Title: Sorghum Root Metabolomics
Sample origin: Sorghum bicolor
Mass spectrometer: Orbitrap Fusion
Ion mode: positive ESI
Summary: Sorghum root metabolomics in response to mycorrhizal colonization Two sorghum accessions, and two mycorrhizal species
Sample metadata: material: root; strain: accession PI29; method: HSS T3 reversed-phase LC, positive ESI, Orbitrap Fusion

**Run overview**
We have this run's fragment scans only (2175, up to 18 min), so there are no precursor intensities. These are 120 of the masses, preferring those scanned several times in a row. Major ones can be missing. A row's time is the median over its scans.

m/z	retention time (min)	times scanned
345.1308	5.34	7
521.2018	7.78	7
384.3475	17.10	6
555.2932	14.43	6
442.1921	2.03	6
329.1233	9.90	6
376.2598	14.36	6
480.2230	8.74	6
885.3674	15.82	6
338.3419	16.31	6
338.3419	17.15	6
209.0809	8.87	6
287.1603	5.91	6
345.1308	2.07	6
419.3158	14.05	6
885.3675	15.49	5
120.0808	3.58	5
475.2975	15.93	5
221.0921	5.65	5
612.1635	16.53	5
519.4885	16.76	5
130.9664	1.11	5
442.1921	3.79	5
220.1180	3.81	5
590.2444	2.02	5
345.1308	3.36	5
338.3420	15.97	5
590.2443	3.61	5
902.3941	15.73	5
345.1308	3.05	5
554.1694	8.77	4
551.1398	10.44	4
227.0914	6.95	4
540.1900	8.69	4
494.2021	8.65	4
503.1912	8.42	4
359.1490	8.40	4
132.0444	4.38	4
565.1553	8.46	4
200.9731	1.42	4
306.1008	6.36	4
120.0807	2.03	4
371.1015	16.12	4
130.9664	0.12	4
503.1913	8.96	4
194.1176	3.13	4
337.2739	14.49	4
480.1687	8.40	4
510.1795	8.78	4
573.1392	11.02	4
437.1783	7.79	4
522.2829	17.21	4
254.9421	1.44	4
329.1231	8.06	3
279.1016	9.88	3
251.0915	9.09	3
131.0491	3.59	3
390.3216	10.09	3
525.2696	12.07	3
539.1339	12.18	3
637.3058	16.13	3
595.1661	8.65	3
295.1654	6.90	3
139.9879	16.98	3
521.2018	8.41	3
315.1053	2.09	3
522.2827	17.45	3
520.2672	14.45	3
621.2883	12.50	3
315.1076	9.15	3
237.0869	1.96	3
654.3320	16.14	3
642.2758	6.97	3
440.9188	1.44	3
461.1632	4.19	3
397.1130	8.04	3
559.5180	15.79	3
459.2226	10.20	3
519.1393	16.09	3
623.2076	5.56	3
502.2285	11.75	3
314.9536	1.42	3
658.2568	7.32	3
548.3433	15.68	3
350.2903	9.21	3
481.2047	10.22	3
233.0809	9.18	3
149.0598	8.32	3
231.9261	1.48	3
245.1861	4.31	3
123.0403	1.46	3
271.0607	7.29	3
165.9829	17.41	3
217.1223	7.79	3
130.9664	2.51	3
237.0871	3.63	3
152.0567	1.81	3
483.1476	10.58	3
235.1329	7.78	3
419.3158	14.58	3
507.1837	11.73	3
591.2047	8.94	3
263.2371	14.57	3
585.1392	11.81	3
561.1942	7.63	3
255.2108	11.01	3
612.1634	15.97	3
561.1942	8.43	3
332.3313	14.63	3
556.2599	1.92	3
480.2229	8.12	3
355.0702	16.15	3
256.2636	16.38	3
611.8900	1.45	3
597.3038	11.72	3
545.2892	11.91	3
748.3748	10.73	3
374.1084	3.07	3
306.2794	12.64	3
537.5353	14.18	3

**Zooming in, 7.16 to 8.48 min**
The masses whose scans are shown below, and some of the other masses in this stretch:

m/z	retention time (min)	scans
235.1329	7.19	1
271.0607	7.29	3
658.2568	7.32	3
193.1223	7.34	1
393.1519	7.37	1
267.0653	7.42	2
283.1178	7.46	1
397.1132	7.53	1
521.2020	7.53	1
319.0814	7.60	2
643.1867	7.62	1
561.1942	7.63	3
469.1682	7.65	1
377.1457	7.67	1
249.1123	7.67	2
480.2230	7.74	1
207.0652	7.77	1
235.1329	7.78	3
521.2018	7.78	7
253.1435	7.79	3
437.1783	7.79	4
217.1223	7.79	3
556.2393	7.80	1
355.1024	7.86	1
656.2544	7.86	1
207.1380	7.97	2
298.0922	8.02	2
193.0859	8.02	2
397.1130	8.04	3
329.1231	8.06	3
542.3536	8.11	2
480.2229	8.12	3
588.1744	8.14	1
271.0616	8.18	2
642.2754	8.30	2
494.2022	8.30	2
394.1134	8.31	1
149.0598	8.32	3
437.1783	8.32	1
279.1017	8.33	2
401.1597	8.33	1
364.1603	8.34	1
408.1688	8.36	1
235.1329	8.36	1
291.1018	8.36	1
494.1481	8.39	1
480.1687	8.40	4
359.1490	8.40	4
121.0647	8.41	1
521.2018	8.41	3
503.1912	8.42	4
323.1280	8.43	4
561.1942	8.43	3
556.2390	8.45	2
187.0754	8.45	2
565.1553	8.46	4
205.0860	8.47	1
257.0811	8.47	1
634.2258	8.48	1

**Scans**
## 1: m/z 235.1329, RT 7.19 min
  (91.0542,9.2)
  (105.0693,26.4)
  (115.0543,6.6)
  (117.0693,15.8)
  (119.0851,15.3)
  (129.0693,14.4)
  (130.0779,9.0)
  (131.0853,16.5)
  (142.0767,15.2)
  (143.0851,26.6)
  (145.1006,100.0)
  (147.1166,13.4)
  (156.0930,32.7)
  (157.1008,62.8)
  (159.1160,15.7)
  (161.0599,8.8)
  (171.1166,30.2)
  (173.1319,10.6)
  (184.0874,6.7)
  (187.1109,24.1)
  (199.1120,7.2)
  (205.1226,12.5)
C14H19O3+; most likely C14H18O3 as [M+H]+. No structure assigned.
Assigned peaks:
- 91.0542: C7H7+
- 105.0693: C8H9+
- 115.0543: C9H7+
- 117.0693: C9H9+
- 119.0851: C9H11+
- 129.0693: C10H9+
- 131.0853: C10H11+
- 142.0767: C11H10+•
- 143.0851: C11H11+ loss of C3H8O3
- 145.1006: C11H13+ loss of C3H6O3
- 147.1166: C11H15+ loss of C3H4O3
- 156.0930: C12H12+•
- 157.1008: C12H13+ loss of C2H6O3
- 159.1160: C12H15+ loss of C2H4O3
- 161.0599: C10H9O2+ loss of C4H10O
- 171.1166: C13H15+ loss of CH2O2 + H2O
- 173.1319: C13H17+ loss of CH2O3
- 187.1109: C13H15O+ loss of CH4O2
- 199.1120: C14H15O+ loss of 2 H2O
Structure candidates for C14H18O3 [M+H]+, most likely first:
- Pterosin G, Cc1cc2c(c(C)c1CCO)C(=O)C(CO)C2 (0.07)
- CC1=CC2CC(C)(C)C(O)C2C2=C1COC2=O (0.04)
- none of these (0.89)

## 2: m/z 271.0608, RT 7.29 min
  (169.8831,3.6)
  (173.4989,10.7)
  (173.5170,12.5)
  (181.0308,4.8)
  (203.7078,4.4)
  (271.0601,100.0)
Tentative composition C15H11O5+. A better scan would help confirm this.

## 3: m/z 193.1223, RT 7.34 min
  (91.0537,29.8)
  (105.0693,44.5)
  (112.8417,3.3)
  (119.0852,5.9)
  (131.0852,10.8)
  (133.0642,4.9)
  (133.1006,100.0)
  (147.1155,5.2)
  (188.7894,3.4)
The ion is C12H17O2+.
Assigned peaks:
- 91.0537: C7H7+
- 105.0693: C8H9+ loss of C4H8O2
- 119.0852: C9H11+ loss of C3H6O2
- 131.0852: C10H11+ loss of C2H6O2
- 133.0642: C9H9O+ loss of C3H8O
- 133.1006: C10H13+ loss of C2H4O2
- 147.1155: C11H15+ loss of CH2O2

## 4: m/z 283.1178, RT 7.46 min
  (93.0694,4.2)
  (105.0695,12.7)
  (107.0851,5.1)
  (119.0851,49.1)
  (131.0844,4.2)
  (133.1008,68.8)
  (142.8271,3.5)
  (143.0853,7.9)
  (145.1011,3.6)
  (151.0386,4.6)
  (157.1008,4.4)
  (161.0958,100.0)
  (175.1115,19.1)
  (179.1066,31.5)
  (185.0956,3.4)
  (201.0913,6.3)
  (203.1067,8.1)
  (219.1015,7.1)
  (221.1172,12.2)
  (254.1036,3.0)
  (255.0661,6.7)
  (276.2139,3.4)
The ion is C14H19O6+.
Assigned peaks:
- 93.0694: C7H9+
- 105.0695: C8H9+
- 107.0851: C8H11+
- 119.0851: C9H11+
- 131.0844: C10H11+
- 133.1008: C10H13+
- 143.0853: C11H11+
- 151.0386: C8H7O3+
- 157.1008: C12H13+
- 161.0958: C11H13O+
- 175.1115: C12H15O+
- 179.1066: C11H15O2+
- 201.0913: C13H13O2+
- 203.1067: C13H15O2+ loss of CH4O4
- 219.1015: C13H15O3+ loss of CH2O2 + H2O
- 221.1172: C13H17O3+ loss of CH2O3

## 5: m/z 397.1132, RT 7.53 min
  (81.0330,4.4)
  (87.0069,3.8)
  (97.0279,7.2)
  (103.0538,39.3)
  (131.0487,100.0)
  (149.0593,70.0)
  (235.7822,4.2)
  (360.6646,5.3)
The ion is C18H21O10+.
Assigned peaks:
- 81.0330: C5H5O+
- 97.0279: C5H5O2+
- 103.0538: C8H7+
- 131.0487: C9H7O+
- 149.0593: C9H9O2+

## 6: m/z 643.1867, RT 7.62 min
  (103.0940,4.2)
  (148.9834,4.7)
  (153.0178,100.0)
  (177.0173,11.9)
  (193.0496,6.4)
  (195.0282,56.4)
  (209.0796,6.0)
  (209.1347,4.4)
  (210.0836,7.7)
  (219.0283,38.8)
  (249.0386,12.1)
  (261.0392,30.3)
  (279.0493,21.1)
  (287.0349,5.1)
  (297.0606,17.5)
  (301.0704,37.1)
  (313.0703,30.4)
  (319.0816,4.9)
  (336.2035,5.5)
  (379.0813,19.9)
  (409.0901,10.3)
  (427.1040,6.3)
C28H35O17+; most likely C28H34O17 as [M+H]+. No structure assigned. Likely class: Flavonoids.
Assigned peaks:
- 153.0178: C7H5O4+
- 177.0173: C9H5O4+
- 193.0496: C10H9O4+
- 195.0282: C9H7O5+
- 209.0796: C11H13O4+
- 219.0283: C11H7O5+
- 249.0386: C12H9O6+
- 261.0392: C13H9O6+
- 279.0493: C13H11O7+
- 301.0704: C16H13O6+
- 313.0703: C17H13O6+

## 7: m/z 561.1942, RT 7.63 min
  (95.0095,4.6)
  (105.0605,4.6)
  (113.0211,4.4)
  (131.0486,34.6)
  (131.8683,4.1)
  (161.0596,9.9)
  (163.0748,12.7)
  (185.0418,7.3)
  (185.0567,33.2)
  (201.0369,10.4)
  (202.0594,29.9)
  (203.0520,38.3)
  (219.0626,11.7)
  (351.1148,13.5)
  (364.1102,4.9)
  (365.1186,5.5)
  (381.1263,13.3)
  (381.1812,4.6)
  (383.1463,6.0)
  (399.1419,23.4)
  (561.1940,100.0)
C26H34NaO12+; most likely C26H34O12 as [M+Na]+. No structure assigned.
Assigned peaks:
- 95.0095: C3H4NaO2+
- 113.0211: C3H6NaO3+
- 131.0486: C9H7O+
- 161.0596: C10H9O2+
- 163.0748: C10H11O2+
- 185.0418: C6H10NaO5+
- 185.0567: C10H10NaO2+
- 201.0369: C6H10NaO6+
- 202.0594: C10H11NaO3+•
- 203.0520: C6H12NaO6+
- 219.0626: C10H12NaO4+
- 365.1186: C16H22NaO8+
- 399.1419: C22H23O7+
- 561.1940: C26H34NaO12+ precursor
Structure candidates for C26H34O12 [M+Na]+, most likely first:
- COc1ccc(C(OC2OC(CO)C(O)C(O)C2O)C(CO)Oc2ccc(C=CCO)cc2OC)cc1O (0.09)
- COc1cc(C(OC2OC(CO)C(O)C(O)C2O)C(CO)Oc2ccc(C=CCO)cc2OC)ccc1O (0.08)
- none of these (0.83)

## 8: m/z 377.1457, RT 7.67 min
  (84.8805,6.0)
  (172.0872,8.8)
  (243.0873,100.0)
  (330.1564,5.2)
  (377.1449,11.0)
Tentatively Riboflavin, Cc1cc2nc3c(=O)[nH]c(=O)nc-3n(CC(O)C(O)C(O)CO)c2cc1C (C17H20N4O6, [M+H]+). Likely class: Pteridines and derivatives.
Assigned peaks:
- 172.0872: C10H10N3+
- 243.0873: C12H11N4O2+
- 377.1449: C17H21N4O6+ precursor
Structure candidates for C17H20N4O6 [M+H]+, most likely first:
- Riboflavin, Cc1cc2nc3c(=O)[nH]c(=O)nc-3n(CC(O)C(O)C(O)CO)c2cc1C (0.60)
- Cc1ccc2nc3c(=O)[nH]c(=O)nc-3n(CC(O)C(O)C(O)CO)c2c1C (0.10)
- Cc1ccc2c(nc3c(=O)[nH]c(=O)nc-3n2CC(O)C(O)C(O)CO)c1C (0.10)
- none of these (0.20)

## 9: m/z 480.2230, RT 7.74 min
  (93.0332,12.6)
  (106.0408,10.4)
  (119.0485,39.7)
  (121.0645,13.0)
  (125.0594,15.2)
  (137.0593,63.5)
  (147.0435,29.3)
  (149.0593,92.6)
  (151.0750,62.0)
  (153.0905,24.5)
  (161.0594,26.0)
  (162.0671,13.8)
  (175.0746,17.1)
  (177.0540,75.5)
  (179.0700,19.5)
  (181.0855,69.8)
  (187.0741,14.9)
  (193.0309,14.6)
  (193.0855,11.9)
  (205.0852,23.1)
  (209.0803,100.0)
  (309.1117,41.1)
C24H34NO9+; most likely C24H30O9 as [M+NH4]+. No structure assigned.
Assigned peaks:
- 93.0332: C6H5O+
- 106.0408: C7H6O+•
- 119.0485: C8H7O+
- 121.0645: C8H9O+
- 125.0594: C7H9O2+
- 137.0593: C8H9O2+
- 147.0435: C9H7O2+
- 149.0593: C9H9O2+
- 151.0750: C9H11O2+
- 153.0905: C9H13O2+
- 161.0594: C10H9O2+
- 162.0671: C10H10O2+•
- 175.0746: C11H11O2+
- 177.0540: C10H9O3+
- 179.0700: C10H11O3+
- 181.0855: C10H13O3+
- 187.0741: C12H11O2+
- 193.0855: C11H13O3+
- 205.0852: C12H13O3+
- 209.0803: C11H13O4+

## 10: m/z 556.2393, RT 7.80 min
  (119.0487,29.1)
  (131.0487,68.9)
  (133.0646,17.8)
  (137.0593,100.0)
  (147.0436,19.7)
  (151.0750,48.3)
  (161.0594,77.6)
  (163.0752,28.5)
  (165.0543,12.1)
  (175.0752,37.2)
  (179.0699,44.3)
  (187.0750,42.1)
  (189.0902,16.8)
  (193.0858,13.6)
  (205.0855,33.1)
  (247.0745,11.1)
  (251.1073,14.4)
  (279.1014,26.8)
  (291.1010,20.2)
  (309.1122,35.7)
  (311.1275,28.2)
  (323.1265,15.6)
[M+NH4]+ of C26H34O12; a weak lead is COc1cc(C(OC2OC(CO)C(O)C(O)C2O)C(CO)Oc2ccc(C=CCO)cc2OC)ccc1O or something close to it.
Assigned peaks:
- 119.0487: C8H7O+
- 131.0487: C9H7O+
- 133.0646: C9H9O+
- 137.0593: C8H9O2+
- 147.0436: C9H7O2+
- 151.0750: C9H11O2+
- 161.0594: C10H9O2+
- 163.0752: C10H11O2+
- 165.0543: C9H9O3+
- 175.0752: C11H11O2+
- 179.0699: C10H11O3+
- 187.0750: C12H11O2+
- 189.0902: C12H13O2+
- 193.0858: C11H13O3+
- 205.0855: C12H13O3+
- 247.0745: C17H11O2+
- 279.1014: C18H15O3+
- 291.1010: C19H15O3+

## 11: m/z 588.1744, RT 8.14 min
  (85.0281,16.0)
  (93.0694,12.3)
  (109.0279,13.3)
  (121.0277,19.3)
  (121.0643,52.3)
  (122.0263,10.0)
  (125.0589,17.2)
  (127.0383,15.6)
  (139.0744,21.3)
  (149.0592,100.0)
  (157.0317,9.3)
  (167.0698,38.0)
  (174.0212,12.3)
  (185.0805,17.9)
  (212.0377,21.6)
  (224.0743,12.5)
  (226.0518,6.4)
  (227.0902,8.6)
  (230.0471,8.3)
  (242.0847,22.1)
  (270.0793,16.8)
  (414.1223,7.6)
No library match. No formula scored well. Small ions: 167.0698 C9H11O3+, 127.0383 C6H7O3+, 125.0589 C7H9O2+, 121.0643 C8H9O+, 109.0279 C6H5O2+, 93.0694 C7H9+, 85.0281 C4H5O2+.

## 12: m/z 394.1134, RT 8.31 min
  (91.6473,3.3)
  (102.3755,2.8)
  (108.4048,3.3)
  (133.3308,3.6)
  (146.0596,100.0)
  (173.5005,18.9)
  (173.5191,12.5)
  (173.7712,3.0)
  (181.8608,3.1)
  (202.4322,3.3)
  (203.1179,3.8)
Tentative composition C18H20NO9+.
Assigned peaks:
- 146.0596: C9H8NO+

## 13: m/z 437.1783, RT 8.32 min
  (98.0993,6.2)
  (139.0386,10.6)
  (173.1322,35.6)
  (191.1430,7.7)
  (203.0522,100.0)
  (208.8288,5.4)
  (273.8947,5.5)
C20H30NaO9+; most likely C20H30O9 as [M+Na]+. No structure assigned.
Assigned peaks:
- 139.0386: C7H7O3+
- 173.1322: C13H17+
- 191.1430: C13H19O+
- 203.0522: C6H12NaO6+

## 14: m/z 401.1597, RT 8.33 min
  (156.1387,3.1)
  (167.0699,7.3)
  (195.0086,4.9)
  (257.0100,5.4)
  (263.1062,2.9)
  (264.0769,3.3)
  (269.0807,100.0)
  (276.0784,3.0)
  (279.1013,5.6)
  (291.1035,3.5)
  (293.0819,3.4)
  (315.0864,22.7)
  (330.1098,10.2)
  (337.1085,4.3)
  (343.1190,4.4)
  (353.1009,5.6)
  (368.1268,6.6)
C22H25O7+; most likely C22H24O7 as [M+H]+. No structure assigned.
Assigned peaks:
- 167.0699: C9H11O3+
- 269.0807: C16H13O4+
- 279.1013: C18H15O3+
- 353.1009: C20H17O6+

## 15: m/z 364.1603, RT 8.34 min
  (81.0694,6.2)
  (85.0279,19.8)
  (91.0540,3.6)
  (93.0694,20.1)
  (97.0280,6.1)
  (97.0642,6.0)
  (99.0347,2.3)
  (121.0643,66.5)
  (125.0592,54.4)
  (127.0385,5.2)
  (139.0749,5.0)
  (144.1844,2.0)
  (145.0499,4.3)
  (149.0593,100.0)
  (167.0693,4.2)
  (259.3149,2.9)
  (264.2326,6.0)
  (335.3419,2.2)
[M+NH4]+ of C15H22O9; a weak lead is aucubin, OCC1=CC(O)C2C=COC(OC3OC(CO)C(O)C(O)C3O)C12 or something close to it.
Assigned peaks:
- 81.0694: C6H9+
- 85.0279: C4H5O2+
- 93.0694: C7H9+
- 97.0280: C5H5O2+
- 97.0642: C6H9O+
- 121.0643: C8H9O+
- 125.0592: C7H9O2+
- 127.0385: C6H7O3+
- 139.0749: C8H11O2+
- 145.0499: C6H9O4+
- 149.0593: C9H9O2+
- 167.0693: C9H11O3+

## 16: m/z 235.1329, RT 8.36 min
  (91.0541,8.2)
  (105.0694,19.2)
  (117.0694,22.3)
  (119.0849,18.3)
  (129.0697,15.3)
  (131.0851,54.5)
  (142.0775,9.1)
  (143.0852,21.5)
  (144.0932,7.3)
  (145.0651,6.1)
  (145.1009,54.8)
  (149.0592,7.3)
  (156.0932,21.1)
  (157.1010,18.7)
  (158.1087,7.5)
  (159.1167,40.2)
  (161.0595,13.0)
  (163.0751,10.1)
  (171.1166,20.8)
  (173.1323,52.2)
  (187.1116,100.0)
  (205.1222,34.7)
C14H19O3+; most likely C14H18O3 as [M+H]+. No structure assigned.
Assigned peaks:
- 91.0541: C7H7+
- 105.0694: C8H9+
- 117.0694: C9H9+
- 119.0849: C9H11+
- 129.0697: C10H9+
- 131.0851: C10H11+
- 143.0852: C11H11+ loss of C3H8O3
- 145.0651: C10H9O+ loss of C4H10O2
- 145.1009: C11H13+ loss of C3H6O3
- 149.0592: C9H9O2+ loss of C5H10O
- 156.0932: C12H12+•
- 157.1010: C12H13+ loss of C2H6O3
- 159.1167: C12H15+ loss of C2H4O3
- 161.0595: C10H9O2+ loss of C4H10O
- 163.0751: C10H11O2+ loss of C4H8O
- 171.1166: C13H15+ loss of CH2O2 + H2O
- 173.1323: C13H17+ loss of CH2O3
- 187.1116: C13H15O+ loss of CH4O2
- 205.1222: C13H17O2+ loss of CH2O
Structure candidates for C14H18O3 [M+H]+, most likely first:
- Pterosin G, Cc1cc2c(c(C)c1CCO)C(=O)C(CO)C2 (0.11)
- CC1=CC2CC(C)(C)C(O)C2C2=C1COC2=O (0.04)
- none of these (0.85)

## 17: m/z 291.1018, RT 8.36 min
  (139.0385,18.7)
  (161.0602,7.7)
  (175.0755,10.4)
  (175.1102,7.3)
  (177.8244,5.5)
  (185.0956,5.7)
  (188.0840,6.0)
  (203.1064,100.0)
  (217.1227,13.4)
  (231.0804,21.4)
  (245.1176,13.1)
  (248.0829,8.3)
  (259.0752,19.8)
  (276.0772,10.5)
Tentative composition C19H15O3+.

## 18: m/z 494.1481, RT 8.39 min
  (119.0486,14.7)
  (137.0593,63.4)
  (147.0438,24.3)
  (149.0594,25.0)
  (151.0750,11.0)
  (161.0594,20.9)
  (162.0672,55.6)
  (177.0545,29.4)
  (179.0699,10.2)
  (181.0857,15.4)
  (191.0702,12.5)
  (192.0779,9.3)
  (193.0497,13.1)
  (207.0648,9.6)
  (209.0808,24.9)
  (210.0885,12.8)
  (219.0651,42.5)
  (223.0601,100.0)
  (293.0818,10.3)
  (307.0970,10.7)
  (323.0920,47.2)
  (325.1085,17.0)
Probably not a sample metabolite as such: calcium adduct ion, CaC17H32N3O9S+.

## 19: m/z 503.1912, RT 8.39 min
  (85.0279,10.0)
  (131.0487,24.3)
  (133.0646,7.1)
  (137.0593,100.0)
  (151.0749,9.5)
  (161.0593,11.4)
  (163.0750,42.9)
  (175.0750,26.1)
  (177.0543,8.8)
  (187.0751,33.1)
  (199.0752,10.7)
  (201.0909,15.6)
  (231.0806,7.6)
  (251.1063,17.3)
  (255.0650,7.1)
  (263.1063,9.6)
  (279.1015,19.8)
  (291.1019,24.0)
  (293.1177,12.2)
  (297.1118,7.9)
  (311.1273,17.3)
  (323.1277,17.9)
The ion is C26H31O10+.
Assigned peaks:
- 85.0279: C4H5O2+
- 131.0487: C9H7O+
- 133.0646: C9H9O+
- 137.0593: C8H9O2+
- 151.0749: C9H11O2+
- 161.0593: C10H9O2+
- 163.0750: C10H11O2+
- 175.0750: C11H11O2+
- 177.0543: C10H9O3+
- 187.0751: C12H11O2+
- 199.0752: C13H11O2+
- 201.0909: C13H13O2+
- 231.0806: C17H11O+
- 251.1063: C17H15O2+
- 255.0650: C15H11O4+
- 263.1063: C18H15O2+
- 279.1015: C18H15O3+
- 297.1118: C18H17O4+
- 311.1273: C19H19O4+

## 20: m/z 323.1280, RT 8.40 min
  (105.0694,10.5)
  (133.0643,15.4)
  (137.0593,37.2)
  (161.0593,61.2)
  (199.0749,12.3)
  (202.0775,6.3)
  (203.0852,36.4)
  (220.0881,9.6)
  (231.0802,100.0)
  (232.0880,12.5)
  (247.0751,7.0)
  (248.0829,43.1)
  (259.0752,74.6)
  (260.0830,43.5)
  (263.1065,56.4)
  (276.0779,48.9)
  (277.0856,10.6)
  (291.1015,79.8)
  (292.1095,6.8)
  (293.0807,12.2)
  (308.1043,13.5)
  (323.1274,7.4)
The ion is C20H19O4+.
Assigned peaks:
- 105.0694: C8H9+
- 133.0643: C9H9O+
- 137.0593: C8H9O2+
- 161.0593: C10H9O2+
- 199.0749: C13H11O2+
- 203.0852: C16H11+
- 231.0802: C17H11O+ loss of C3H8O3
- 232.0880: C17H12O+•
- 247.0751: C17H11O2+ loss of C3H8O2
- 248.0829: C17H12O2+•
- 259.0752: C18H11O2+
- 260.0830: C18H12O2+•
- 263.1065: C18H15O2+ loss of C2H4O2
- 276.0779: C18H12O3+•
- 277.0856: C18H13O3+ loss of C2H6O
- 291.1015: C19H15O3+ loss of CH4O
- 293.0807: C18H13O4+ loss of C2H6
- 323.1274: C20H19O4+ precursor

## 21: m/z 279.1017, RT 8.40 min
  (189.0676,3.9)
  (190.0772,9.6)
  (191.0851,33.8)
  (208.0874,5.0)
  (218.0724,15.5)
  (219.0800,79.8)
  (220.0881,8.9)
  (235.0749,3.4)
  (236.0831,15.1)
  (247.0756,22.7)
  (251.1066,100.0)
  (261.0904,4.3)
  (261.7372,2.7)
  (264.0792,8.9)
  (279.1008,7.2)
The ion is C18H15O3+.
Assigned peaks:
- 191.0851: C15H11+ loss of C3H4O3
- 218.0724: C16H10O+•
- 219.0800: C16H11O+ loss of C2H4O2
- 236.0831: C16H12O2+•
- 251.1066: C17H15O2+ loss of CO
- 261.0904: C18H13O2+ loss of H2O
- 279.1008: C18H15O3+ precursor

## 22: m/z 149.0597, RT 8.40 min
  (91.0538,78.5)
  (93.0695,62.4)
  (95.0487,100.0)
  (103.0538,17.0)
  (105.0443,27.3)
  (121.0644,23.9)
The ion is C9H9O2+.
Assigned peaks:
- 91.0538: C7H7+ loss of C2H2O2
- 93.0695: C7H9+ loss of C2O2
- 95.0487: C6H7O+ loss of C3H2O
- 103.0538: C8H7+ loss of CH2O2
- 121.0644: C8H9O+ loss of CO

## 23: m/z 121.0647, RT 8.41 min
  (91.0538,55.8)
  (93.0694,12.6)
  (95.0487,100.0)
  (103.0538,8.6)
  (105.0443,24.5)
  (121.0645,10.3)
The ion is C8H9O+.
Assigned peaks:
- 91.0538: C7H7+ loss of CH2O
- 93.0694: C7H9+ loss of CO
- 95.0487: C6H7O+ loss of C2H2
- 103.0538: C8H7+ loss of H2O
- 121.0645: C8H9O+ precursor

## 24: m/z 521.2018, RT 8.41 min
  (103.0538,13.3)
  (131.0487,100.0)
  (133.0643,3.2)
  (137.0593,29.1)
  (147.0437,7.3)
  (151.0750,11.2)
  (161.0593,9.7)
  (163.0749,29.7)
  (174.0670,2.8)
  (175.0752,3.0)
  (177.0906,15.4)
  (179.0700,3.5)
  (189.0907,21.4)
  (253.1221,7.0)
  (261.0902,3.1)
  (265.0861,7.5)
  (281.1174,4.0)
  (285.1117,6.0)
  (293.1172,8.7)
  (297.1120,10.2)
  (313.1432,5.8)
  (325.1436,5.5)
The ion is C26H33O11+.
Assigned peaks:
- 103.0538: C8H7+
- 131.0487: C9H7O+
- 137.0593: C8H9O2+
- 147.0437: C9H7O2+
- 151.0750: C9H11O2+
- 161.0593: C10H9O2+
- 163.0749: C10H11O2+
- 177.0906: C11H13O2+
- 189.0907: C12H13O2+
- 253.1221: C17H17O2+
- 285.1117: C17H17O4+
- 297.1120: C18H17O4+
- 313.1432: C19H21O4+

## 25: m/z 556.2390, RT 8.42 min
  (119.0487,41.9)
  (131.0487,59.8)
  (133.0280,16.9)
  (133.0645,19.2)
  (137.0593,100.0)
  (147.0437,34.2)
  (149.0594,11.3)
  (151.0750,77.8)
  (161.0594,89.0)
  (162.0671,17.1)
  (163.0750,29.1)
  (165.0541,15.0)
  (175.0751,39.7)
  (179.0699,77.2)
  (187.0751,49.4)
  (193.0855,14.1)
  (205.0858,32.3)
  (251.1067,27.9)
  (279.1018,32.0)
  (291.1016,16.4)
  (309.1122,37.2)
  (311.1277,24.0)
[M+NH4]+ of C26H34O12; a weak lead is COc1cc(C(OC2OC(CO)C(O)C(O)C2O)C(CO)Oc2ccc(C=CCO)cc2OC)ccc1O or something close to it.
Assigned peaks:
- 119.0487: C8H7O+
- 131.0487: C9H7O+
- 133.0280: C8H5O2+
- 133.0645: C9H9O+
- 137.0593: C8H9O2+
- 147.0437: C9H7O2+
- 149.0594: C9H9O2+
- 151.0750: C9H11O2+
- 161.0594: C10H9O2+
- 162.0671: C10H10O2+•
- 163.0750: C10H11O2+
- 165.0541: C9H9O3+
- 175.0751: C11H11O2+
- 179.0699: C10H11O3+
- 187.0751: C12H11O2+
- 193.0855: C11H13O3+
- 205.0858: C12H13O3+
- 251.1067: C17H15O2+

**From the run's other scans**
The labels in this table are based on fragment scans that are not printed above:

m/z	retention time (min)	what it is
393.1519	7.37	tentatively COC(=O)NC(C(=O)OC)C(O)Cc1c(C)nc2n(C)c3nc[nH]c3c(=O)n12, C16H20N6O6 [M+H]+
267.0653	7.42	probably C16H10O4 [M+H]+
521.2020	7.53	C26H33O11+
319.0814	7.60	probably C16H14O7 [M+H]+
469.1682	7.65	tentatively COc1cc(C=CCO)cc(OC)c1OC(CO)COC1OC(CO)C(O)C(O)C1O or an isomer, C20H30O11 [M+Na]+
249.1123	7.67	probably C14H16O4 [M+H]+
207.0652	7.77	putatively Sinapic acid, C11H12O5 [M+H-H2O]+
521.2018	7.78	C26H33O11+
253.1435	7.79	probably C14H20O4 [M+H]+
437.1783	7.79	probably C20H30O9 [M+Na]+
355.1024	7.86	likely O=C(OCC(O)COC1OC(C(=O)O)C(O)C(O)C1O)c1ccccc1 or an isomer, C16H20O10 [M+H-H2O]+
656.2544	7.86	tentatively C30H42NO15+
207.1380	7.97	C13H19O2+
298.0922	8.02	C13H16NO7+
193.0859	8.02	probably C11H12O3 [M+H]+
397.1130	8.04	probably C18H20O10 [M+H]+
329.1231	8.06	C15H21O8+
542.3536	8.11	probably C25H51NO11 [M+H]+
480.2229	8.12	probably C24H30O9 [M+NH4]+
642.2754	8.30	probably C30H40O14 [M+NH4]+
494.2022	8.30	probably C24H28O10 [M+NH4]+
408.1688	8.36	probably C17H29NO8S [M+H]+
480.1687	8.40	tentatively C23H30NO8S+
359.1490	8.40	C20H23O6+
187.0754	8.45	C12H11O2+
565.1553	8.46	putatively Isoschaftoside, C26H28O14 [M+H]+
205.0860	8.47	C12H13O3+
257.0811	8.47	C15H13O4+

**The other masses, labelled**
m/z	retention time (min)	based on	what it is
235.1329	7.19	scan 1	probably C14H18O3 [M+H]+
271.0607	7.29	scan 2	tentatively C15H11O5+
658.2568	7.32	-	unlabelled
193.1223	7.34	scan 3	C12H17O2+
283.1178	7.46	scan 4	C14H19O6+
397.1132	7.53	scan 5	C18H21O10+
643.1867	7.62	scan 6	probably C28H34O17 [M+H]+
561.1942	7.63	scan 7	probably C26H34O12 [M+Na]+
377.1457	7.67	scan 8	tentatively Riboflavin, C17H20N4O6 [M+H]+
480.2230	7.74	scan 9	probably C24H30O9 [M+NH4]+
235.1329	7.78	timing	probably [M+H-H2O]+ of the molecule that gives 253.1435 (C14H20O4)
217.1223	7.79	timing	probably [M+H-2H2O]+ of the molecule that gives 253.1435 (C14H20O4)
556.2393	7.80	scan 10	tentatively COc1cc(C(OC2OC(CO)C(O)C(O)C2O)C(CO)Oc2ccc(C=CCO)cc2OC)ccc1O or an isomer, C26H34O12 [M+NH4]+
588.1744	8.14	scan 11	unlabelled
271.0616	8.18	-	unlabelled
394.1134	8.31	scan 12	tentatively C18H20NO9+
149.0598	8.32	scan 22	C9H9O2+
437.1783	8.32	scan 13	probably C20H30O9 [M+Na]+
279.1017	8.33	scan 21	C18H15O3+
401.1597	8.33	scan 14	probably C22H24O7 [M+H]+
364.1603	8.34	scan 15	tentatively aucubin or an isomer, C15H22O9 [M+NH4]+
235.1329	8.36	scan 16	probably C14H18O3 [M+H]+
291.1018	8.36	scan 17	tentatively C19H15O3+
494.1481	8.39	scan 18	probably a calcium adduct ion
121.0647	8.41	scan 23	C8H9O+
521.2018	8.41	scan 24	C26H33O11+
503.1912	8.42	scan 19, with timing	probably [M+H-2H2O]+ of the molecule that gives 556.2390 (C26H34O12)
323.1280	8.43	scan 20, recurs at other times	C20H19O4+ (perhaps background, or a peak's tail)
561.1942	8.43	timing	probably [M+Na]+ of the molecule that gives 556.2390 (C26H34O12)
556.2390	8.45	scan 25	tentatively COc1cc(C(OC2OC(CO)C(O)C(O)C2O)C(CO)Oc2ccc(C=CCO)cc2OC)ccc1O or an isomer, C26H34O12 [M+NH4]+
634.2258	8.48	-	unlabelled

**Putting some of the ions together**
- At 7.79 min, 3 masses probably come from one molecule, C14H20O4: 253.1435 [M+H]+, 235.1329 [M+H-H2O]+ and 217.1223 [M+H-2H2O]+.
- At 8.45 min, 3 masses probably come from one molecule, tentatively COc1cc(C(OC2OC(CO)C(O)C(O)C2O)C(CO)Oc2ccc(C=CCO)cc2OC)ccc1O or an isomer (C26H34O12): 556.2390 [M+NH4]+, 561.1942 [M+Na]+ and 503.1912 [M+H-2H2O]+.